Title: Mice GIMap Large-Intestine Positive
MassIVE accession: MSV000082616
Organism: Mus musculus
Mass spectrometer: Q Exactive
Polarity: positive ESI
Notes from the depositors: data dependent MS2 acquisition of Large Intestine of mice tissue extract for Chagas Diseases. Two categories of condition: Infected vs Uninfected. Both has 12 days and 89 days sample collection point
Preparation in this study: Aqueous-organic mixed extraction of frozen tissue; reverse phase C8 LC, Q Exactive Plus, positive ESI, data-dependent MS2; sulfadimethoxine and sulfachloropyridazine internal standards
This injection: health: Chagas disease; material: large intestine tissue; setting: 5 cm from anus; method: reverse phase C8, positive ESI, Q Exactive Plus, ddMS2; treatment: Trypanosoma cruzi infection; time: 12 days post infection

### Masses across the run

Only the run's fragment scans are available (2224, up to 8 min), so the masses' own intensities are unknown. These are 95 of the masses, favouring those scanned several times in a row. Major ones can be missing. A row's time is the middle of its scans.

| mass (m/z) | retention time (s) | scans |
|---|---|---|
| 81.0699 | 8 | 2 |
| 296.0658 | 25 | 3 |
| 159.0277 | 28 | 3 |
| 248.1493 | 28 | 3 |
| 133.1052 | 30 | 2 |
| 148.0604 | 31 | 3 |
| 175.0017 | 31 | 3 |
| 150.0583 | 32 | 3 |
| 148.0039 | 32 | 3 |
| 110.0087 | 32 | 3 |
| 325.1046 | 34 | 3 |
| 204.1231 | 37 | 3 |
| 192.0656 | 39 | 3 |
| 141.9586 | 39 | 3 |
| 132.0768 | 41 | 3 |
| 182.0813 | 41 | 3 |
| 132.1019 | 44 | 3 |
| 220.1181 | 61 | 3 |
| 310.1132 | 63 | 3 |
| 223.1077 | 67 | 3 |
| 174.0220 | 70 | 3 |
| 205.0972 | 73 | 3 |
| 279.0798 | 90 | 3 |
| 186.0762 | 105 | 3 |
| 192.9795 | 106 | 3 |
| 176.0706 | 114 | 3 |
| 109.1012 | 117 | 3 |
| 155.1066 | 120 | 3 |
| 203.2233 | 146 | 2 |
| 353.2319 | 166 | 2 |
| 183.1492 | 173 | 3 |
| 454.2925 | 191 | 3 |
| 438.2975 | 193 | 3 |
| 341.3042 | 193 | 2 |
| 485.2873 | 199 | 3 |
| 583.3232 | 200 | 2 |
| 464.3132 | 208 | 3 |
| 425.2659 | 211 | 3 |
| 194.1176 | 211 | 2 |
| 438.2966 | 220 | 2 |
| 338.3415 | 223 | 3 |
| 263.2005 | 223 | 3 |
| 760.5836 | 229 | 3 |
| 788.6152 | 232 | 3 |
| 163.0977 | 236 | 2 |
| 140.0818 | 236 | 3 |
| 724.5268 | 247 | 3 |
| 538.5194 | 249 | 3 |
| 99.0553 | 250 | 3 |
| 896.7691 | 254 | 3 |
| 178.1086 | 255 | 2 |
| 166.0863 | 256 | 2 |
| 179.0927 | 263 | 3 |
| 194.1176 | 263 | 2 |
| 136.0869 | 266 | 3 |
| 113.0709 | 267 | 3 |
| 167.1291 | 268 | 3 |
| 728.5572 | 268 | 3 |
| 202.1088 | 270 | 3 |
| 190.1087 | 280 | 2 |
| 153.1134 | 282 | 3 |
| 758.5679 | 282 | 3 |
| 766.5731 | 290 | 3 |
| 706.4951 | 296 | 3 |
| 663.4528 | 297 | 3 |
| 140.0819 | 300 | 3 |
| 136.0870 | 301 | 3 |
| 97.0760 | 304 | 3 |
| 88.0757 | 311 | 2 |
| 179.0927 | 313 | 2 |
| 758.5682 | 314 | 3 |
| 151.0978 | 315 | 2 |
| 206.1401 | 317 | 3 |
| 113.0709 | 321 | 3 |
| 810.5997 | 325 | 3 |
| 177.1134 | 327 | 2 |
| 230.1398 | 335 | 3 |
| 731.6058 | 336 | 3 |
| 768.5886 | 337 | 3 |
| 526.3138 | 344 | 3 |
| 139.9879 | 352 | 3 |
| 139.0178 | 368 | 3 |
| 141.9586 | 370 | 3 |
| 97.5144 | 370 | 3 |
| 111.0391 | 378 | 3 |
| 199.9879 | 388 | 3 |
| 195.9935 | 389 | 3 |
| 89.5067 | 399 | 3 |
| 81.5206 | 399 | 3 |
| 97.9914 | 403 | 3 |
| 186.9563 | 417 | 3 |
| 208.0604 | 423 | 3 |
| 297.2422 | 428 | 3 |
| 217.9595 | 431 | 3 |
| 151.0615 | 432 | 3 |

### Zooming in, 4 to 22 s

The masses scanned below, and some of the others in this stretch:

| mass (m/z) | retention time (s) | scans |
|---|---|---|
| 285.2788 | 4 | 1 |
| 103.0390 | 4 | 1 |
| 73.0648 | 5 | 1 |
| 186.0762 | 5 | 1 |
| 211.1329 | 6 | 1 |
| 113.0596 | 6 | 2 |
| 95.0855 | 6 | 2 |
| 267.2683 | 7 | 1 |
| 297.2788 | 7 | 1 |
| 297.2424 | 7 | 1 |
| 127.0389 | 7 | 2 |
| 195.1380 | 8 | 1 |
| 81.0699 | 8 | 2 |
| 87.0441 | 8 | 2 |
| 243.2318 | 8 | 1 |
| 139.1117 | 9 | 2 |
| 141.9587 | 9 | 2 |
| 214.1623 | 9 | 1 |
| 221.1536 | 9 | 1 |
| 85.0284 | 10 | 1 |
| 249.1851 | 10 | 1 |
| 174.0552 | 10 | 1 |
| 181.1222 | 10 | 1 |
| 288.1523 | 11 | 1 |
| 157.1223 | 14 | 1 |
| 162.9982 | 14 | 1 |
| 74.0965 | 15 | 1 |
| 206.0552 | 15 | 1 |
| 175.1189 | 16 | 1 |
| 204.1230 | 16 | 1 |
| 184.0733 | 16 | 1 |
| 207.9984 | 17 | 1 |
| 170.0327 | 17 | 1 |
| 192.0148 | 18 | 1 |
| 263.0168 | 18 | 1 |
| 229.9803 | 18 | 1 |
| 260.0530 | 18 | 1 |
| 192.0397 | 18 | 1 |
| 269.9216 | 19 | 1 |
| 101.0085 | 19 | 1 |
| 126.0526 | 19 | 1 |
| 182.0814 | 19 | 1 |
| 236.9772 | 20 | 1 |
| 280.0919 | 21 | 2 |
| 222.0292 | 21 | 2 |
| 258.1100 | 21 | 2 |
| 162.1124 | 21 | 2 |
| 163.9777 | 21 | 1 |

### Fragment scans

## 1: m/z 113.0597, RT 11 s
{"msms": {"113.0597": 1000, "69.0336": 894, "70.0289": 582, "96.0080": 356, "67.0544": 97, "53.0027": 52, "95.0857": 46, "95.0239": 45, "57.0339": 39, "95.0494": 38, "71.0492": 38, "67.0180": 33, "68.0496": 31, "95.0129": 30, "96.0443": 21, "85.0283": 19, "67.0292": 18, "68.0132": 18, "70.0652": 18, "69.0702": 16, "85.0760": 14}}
The ion is C6H9O2+. (p = 0.99).
Candidates for C6H10O3 [M+H-H2O]+, with the chance of each:
  30% (Hydroxyethyl)methacrylate, C=C(C)C(=O)OCCO
  70% not listed
Assigned peaks:
  m/z 113.0597 C6H9O2+ (precursor)
  m/z 95.0494 C6H7O+
  m/z 71.0492 C4H7O+
  m/z 69.0336 C4H5O+
  m/z 67.0544 C5H7+
  m/z 57.0339 C3H5O+
  m/z 53.0027 C3HO+

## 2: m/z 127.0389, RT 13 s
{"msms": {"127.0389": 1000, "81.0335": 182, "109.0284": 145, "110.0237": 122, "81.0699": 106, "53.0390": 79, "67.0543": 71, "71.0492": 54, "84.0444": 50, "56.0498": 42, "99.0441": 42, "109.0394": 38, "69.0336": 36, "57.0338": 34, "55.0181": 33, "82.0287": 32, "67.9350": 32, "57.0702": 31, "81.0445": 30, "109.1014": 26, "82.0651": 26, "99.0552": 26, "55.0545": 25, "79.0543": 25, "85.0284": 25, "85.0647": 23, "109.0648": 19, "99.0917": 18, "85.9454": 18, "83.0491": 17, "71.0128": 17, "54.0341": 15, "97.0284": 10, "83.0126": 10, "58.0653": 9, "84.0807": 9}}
The ion is C6H7O3+. (p = 1.00).
Assigned peaks:
  m/z 127.0389 C6H7O3+ (precursor)
  m/z 109.0284 C6H5O2+
  m/z 99.0441 C5H7O2+
  m/z 97.0284 C5H5O2+
  m/z 85.0284 C4H5O2+
  m/z 83.0491 C5H7O+
  m/z 83.0126 C4H3O2+
  m/z 81.0335 C5H5O+
  m/z 71.0492 C4H7O+
  m/z 71.0128 C3H3O2+
  m/z 69.0336 C4H5O+
  m/z 57.0338 C3H5O+
  m/z 55.0545 C4H7+
  m/z 55.0181 C3H3O+
  m/z 53.0390 C4H5+

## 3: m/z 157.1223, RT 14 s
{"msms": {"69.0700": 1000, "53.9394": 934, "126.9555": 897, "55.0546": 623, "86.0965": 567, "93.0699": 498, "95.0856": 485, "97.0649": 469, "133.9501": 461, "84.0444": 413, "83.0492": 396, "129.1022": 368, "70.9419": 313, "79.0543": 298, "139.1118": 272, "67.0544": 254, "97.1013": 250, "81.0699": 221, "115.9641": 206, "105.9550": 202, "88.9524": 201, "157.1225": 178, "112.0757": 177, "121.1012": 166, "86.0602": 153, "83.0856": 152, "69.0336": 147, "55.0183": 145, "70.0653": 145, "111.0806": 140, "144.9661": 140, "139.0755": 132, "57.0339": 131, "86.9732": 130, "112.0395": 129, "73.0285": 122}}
Precursor loses H2O to 139.1118, 2 H2O to 121.1012, C2H6O to 111.0806, C2H4O2 to 97.1013. By mass alone: 139.1118 C9H15O+, 129.1022 C6H13N2O+, 112.0757 C6H10NO+, 111.0806 C7H11O+, 97.1013 C7H13+, 97.0649 C6H9O+, 95.0856 C7H11+, 86.0965 C5H12N+, 86.0602 C4H8NO+, 84.0444 C4H6NO+, 83.0856 C6H11+, 83.0492 C5H7O+, 81.0699 C6H9+, 73.0285 C3H5O2+, 69.0700 C5H9+, 69.0336 C4H5O+, 67.0544 C5H7+, 57.0339 C3H5O+, 55.0546 C4H7+, 55.0183 C3H3O+. Often a marker: 86.0965 (leucine or isoleucine immonium), 84.0444 (glutamate or glutamine fragment); isomers are possible.

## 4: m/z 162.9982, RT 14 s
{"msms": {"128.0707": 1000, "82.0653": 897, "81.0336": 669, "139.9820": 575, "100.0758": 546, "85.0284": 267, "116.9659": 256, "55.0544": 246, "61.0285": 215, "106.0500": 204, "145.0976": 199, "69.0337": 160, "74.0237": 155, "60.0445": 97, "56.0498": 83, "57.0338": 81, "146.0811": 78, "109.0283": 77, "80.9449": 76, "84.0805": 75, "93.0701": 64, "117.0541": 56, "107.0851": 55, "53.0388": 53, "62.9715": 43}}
Likely inorganic or metal-containing ion. This scan alone may not settle the call. (p = 0.78)

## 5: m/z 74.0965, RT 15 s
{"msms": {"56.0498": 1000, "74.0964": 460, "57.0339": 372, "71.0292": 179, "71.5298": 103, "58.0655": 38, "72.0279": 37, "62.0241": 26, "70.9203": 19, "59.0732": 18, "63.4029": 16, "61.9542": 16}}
Ion formula probably C4H12N+. Much of the strong signal is not assigned to this ion.

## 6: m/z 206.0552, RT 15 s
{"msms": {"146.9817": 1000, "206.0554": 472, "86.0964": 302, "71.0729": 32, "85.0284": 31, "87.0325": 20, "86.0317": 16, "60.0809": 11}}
[M+Na]+ of C5H14NO4P, probably Phosphocholine, C[N+](C)(C)CCOP(=O)([O-])O. (p = 0.90).
Candidates for C5H14NO4P [M+Na]+, with the chance of each:
  90% Phosphocholine, C[N+](C)(C)CCOP(=O)([O-])O
  10% not listed
Assigned peaks:
  m/z 206.0554 C5H14NNaO4P+ (precursor)
  m/z 146.9817 C2H5NaO4P+
  m/z 86.0964 C5H12N+

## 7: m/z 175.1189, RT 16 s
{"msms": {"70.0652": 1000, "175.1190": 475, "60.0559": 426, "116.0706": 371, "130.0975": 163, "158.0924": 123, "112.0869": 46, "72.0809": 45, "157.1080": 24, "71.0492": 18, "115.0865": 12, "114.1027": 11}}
Level 2: Arginine | C6H14N4O2 | [M+H]+ | C(CCC(N)C(=O)O)NC(=N)N.
Assigned peaks:
  m/z 175.1190 C6H15N4O2+ (precursor)
  m/z 158.0924 C6H12N3O2+
  m/z 130.0975 C5H12N3O+
  m/z 116.0706 C5H10NO2+ from *CCCC(N)C(=O)O
  m/z 112.0869 C5H10N3+
  m/z 72.0809 C4H10N+
  m/z 71.0492 C4H7O+
  m/z 70.0652 C4H8N+

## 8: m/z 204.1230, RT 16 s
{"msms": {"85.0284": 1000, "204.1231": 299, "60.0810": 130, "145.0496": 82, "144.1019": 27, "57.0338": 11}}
The ion is C9H18NO4+. (p = 1.00). Class: Carboxylic acids and derivatives.
Assigned peaks:
  m/z 204.1231 C9H18NO4+ (precursor)
  m/z 145.0496 C6H9O4+
  m/z 85.0284 C4H5O2+
  m/z 60.0810 C3H10N+

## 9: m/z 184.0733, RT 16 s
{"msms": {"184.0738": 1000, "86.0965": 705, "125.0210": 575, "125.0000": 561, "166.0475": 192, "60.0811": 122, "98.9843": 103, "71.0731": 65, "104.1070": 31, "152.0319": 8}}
Appears at about the same time as scan 6, and the two masses fit one molecule, C5H14NO4P, as [M+Na]+ there and [M+H]+ here. That would make the ion C5H15NO4P+.
Candidates for C5H14NO4P [M]+, with the chance of each:
  46% Phosphocholine, C[N+](C)(C)CCOP(=O)([O-])O
  54% not listed
Assigned peaks:
  m/z 184.0738 C5H15NO4P+ (precursor)
  m/z 125.0000 C2H6O4P+
  m/z 104.1070 C5H14NO+
  m/z 98.9843 H4O4P+
  m/z 86.0965 C5H12N+
  m/z 60.0811 C3H10N+

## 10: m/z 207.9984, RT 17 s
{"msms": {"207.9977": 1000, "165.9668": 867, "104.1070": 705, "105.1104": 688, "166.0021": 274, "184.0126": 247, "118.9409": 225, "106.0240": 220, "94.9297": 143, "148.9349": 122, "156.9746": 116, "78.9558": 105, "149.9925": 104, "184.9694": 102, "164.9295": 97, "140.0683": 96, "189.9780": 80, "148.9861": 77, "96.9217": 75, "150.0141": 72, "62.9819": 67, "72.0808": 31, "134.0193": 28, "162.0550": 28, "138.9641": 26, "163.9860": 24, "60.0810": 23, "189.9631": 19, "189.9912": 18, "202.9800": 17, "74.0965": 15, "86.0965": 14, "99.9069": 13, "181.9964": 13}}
Ion formula probably C5H8KNNaO4+. This ion alone may not settle the call. Much of the strong signal is not assigned to this ion.

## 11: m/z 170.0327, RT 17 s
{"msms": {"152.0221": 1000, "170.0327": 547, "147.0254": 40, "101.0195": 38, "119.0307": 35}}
[M+K]+ of C4H9N3O2, probably Creatine, CN(CC(=O)O)C(=N)N. This ion alone may not settle the call. (p = 0.77).
Assigned peaks:
  m/z 170.0327 C4H9KN3O2+ (precursor)
  m/z 152.0221 C4H7KN3O+

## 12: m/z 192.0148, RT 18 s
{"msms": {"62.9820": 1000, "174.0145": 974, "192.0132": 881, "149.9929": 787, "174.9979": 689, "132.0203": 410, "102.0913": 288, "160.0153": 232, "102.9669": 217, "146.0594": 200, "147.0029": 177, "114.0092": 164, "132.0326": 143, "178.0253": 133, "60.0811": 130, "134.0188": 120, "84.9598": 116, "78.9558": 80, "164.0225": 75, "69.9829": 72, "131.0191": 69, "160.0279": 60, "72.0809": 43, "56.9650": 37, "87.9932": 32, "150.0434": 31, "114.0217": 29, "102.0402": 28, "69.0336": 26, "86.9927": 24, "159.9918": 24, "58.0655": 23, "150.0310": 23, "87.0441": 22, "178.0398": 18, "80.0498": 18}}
Unassigned.

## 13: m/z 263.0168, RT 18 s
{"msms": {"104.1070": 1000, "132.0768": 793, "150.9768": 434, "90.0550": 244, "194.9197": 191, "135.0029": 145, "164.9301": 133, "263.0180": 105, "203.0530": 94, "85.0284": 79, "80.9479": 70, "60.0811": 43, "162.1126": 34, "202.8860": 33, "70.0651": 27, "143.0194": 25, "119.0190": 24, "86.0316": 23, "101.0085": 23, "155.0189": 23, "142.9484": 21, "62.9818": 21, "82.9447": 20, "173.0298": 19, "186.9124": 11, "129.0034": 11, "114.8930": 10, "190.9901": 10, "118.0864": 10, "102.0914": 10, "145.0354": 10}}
By mass alone: 85.0284 C4H5O2+.

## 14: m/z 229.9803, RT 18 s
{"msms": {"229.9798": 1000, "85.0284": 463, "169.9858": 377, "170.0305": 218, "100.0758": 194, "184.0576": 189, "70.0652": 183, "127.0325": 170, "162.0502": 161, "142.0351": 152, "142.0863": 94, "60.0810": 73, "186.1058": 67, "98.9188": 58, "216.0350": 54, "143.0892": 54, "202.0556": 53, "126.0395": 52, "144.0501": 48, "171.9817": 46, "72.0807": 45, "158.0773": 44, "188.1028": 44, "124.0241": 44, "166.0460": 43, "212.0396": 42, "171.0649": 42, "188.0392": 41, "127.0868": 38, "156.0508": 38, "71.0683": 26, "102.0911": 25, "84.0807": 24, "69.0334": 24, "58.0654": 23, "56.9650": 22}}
Not annotated.

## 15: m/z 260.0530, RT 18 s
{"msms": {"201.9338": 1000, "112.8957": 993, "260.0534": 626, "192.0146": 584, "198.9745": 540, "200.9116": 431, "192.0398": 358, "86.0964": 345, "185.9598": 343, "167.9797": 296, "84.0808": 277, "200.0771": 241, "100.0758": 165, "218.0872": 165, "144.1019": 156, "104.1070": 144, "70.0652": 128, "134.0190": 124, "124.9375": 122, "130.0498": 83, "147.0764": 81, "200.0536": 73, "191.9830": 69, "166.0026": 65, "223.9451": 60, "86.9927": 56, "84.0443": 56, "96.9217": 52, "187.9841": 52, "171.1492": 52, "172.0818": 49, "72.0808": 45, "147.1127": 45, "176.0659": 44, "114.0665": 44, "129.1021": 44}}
Ion formula probably C11H11NNaO5+. This ion alone may not settle the call. Much of the strong signal is not assigned to this ion.

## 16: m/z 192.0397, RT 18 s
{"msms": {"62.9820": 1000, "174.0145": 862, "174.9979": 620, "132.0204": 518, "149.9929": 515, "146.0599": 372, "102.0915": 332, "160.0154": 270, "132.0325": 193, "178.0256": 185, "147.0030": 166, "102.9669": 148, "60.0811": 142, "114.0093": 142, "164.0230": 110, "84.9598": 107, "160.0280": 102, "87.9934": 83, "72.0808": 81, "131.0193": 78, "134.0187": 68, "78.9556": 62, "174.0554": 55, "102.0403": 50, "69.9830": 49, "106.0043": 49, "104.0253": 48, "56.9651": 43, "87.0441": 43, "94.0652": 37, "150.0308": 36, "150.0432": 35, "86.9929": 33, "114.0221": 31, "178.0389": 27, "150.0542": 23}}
Precursor loses C3H6 to 149.9929.

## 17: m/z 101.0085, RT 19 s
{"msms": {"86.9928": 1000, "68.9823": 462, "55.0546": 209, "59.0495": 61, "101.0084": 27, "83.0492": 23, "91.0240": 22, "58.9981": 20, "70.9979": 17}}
Probably not a sample metabolite as such: magnesium adduct ion, MgC2H5O3+. (p = 0.97)

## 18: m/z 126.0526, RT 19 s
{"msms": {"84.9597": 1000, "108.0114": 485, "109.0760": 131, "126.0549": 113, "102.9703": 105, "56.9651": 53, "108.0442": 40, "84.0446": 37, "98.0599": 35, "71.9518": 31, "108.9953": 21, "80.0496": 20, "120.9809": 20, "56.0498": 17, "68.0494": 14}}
Ion formula probably C6H8NO2+. Much of the strong signal is not assigned to this ion.

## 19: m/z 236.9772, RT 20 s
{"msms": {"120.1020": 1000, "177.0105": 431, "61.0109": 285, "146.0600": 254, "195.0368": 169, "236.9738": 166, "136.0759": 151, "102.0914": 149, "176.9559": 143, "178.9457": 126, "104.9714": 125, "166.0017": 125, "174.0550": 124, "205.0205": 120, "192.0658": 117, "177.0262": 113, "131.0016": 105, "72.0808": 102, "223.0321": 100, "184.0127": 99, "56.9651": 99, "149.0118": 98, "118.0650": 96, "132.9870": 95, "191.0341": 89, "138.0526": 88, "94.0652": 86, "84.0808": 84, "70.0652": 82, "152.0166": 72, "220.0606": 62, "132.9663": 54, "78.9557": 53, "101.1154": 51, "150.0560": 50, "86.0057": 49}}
Precursor loses C2H4O2 to 176.9559.

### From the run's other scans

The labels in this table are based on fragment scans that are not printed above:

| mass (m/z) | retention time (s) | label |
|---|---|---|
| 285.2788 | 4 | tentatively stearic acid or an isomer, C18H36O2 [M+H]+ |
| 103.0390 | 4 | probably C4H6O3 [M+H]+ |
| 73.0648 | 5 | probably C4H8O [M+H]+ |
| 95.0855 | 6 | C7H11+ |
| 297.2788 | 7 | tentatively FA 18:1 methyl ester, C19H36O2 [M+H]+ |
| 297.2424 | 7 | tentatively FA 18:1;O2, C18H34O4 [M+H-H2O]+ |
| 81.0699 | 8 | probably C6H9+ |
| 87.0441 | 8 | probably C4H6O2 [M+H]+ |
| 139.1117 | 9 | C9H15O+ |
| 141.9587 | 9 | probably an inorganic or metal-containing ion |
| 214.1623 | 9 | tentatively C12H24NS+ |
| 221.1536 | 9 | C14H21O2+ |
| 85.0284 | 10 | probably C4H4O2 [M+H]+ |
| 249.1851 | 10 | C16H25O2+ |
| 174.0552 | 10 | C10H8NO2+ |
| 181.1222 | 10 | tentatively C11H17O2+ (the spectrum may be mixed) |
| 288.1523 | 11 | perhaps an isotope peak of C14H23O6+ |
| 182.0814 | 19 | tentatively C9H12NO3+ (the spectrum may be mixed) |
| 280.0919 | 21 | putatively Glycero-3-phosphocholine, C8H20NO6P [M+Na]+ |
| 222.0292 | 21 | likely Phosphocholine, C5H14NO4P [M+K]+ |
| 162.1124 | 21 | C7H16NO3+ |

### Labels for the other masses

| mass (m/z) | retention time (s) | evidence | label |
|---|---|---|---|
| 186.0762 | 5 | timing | probably [2M+NH4]+ of the molecule that gives 85.0284 (C4H4O2) |
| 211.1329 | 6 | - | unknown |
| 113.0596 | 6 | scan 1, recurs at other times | C6H9O2+ (perhaps background, or a peak's tail) |
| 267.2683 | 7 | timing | probably [M+H-H2O]+ of the molecule that gives 285.2788 (tentatively stearic acid or an isomer) |
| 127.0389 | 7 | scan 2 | C6H7O3+ |
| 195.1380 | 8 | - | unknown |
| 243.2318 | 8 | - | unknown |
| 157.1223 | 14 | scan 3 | unknown |
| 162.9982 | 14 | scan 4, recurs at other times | probably an inorganic or metal-containing ion (perhaps background, or a peak's tail) |
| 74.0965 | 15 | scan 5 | tentatively C4H12N+ (the spectrum may be mixed) |
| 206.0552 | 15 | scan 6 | likely Phosphocholine, C5H14NO4P [M+Na]+ |
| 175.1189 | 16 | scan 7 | putatively Arginine, C6H14N4O2 [M+H]+ |
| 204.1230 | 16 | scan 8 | C9H18NO4+ |
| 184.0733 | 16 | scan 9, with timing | probably [M+H]+ of the molecule that gives 206.0552 (likely Phosphocholine) |
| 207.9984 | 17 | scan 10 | tentatively C5H8KNNaO4+ (the spectrum may be mixed) |
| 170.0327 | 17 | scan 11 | likely Creatine, C4H9N3O2 [M+K]+ |
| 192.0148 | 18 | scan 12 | unknown |
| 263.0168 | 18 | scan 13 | unknown |
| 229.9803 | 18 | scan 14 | unknown |
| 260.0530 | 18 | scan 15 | tentatively C11H11NNaO5+ (the spectrum may be mixed) |
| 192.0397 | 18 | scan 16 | unknown |
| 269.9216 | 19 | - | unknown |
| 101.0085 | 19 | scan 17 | probably a magnesium adduct ion |
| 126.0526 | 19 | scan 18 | tentatively C6H8NO2+ (the spectrum may be mixed) |
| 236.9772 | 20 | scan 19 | unknown |
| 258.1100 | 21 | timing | probably [M+H]+ of the molecule that gives 280.0919 (putatively Glycero-3-phosphocholine) |
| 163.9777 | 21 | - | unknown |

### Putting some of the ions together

- At 4 s, 2 masses probably come from one molecule, tentatively stearic acid or an isomer (C18H36O2): 285.2788 [M+H]+ and 267.2683 [M+H-H2O]+.
- At 10 s, 2 masses probably come from one molecule, C4H4O2: 85.0284 [M+H]+ and 186.0762 [2M+NH4]+.
- At 15 s, 2 masses probably come from one molecule, likely Phosphocholine (C5H14NO4P): 206.0552 [M+Na]+ and 184.0733 [M+H]+.
- At 21 s, 2 masses probably come from one molecule, putatively Glycero-3-phosphocholine (C8H20NO6P): 280.0919 [M+Na]+ and 258.1100 [M+H]+.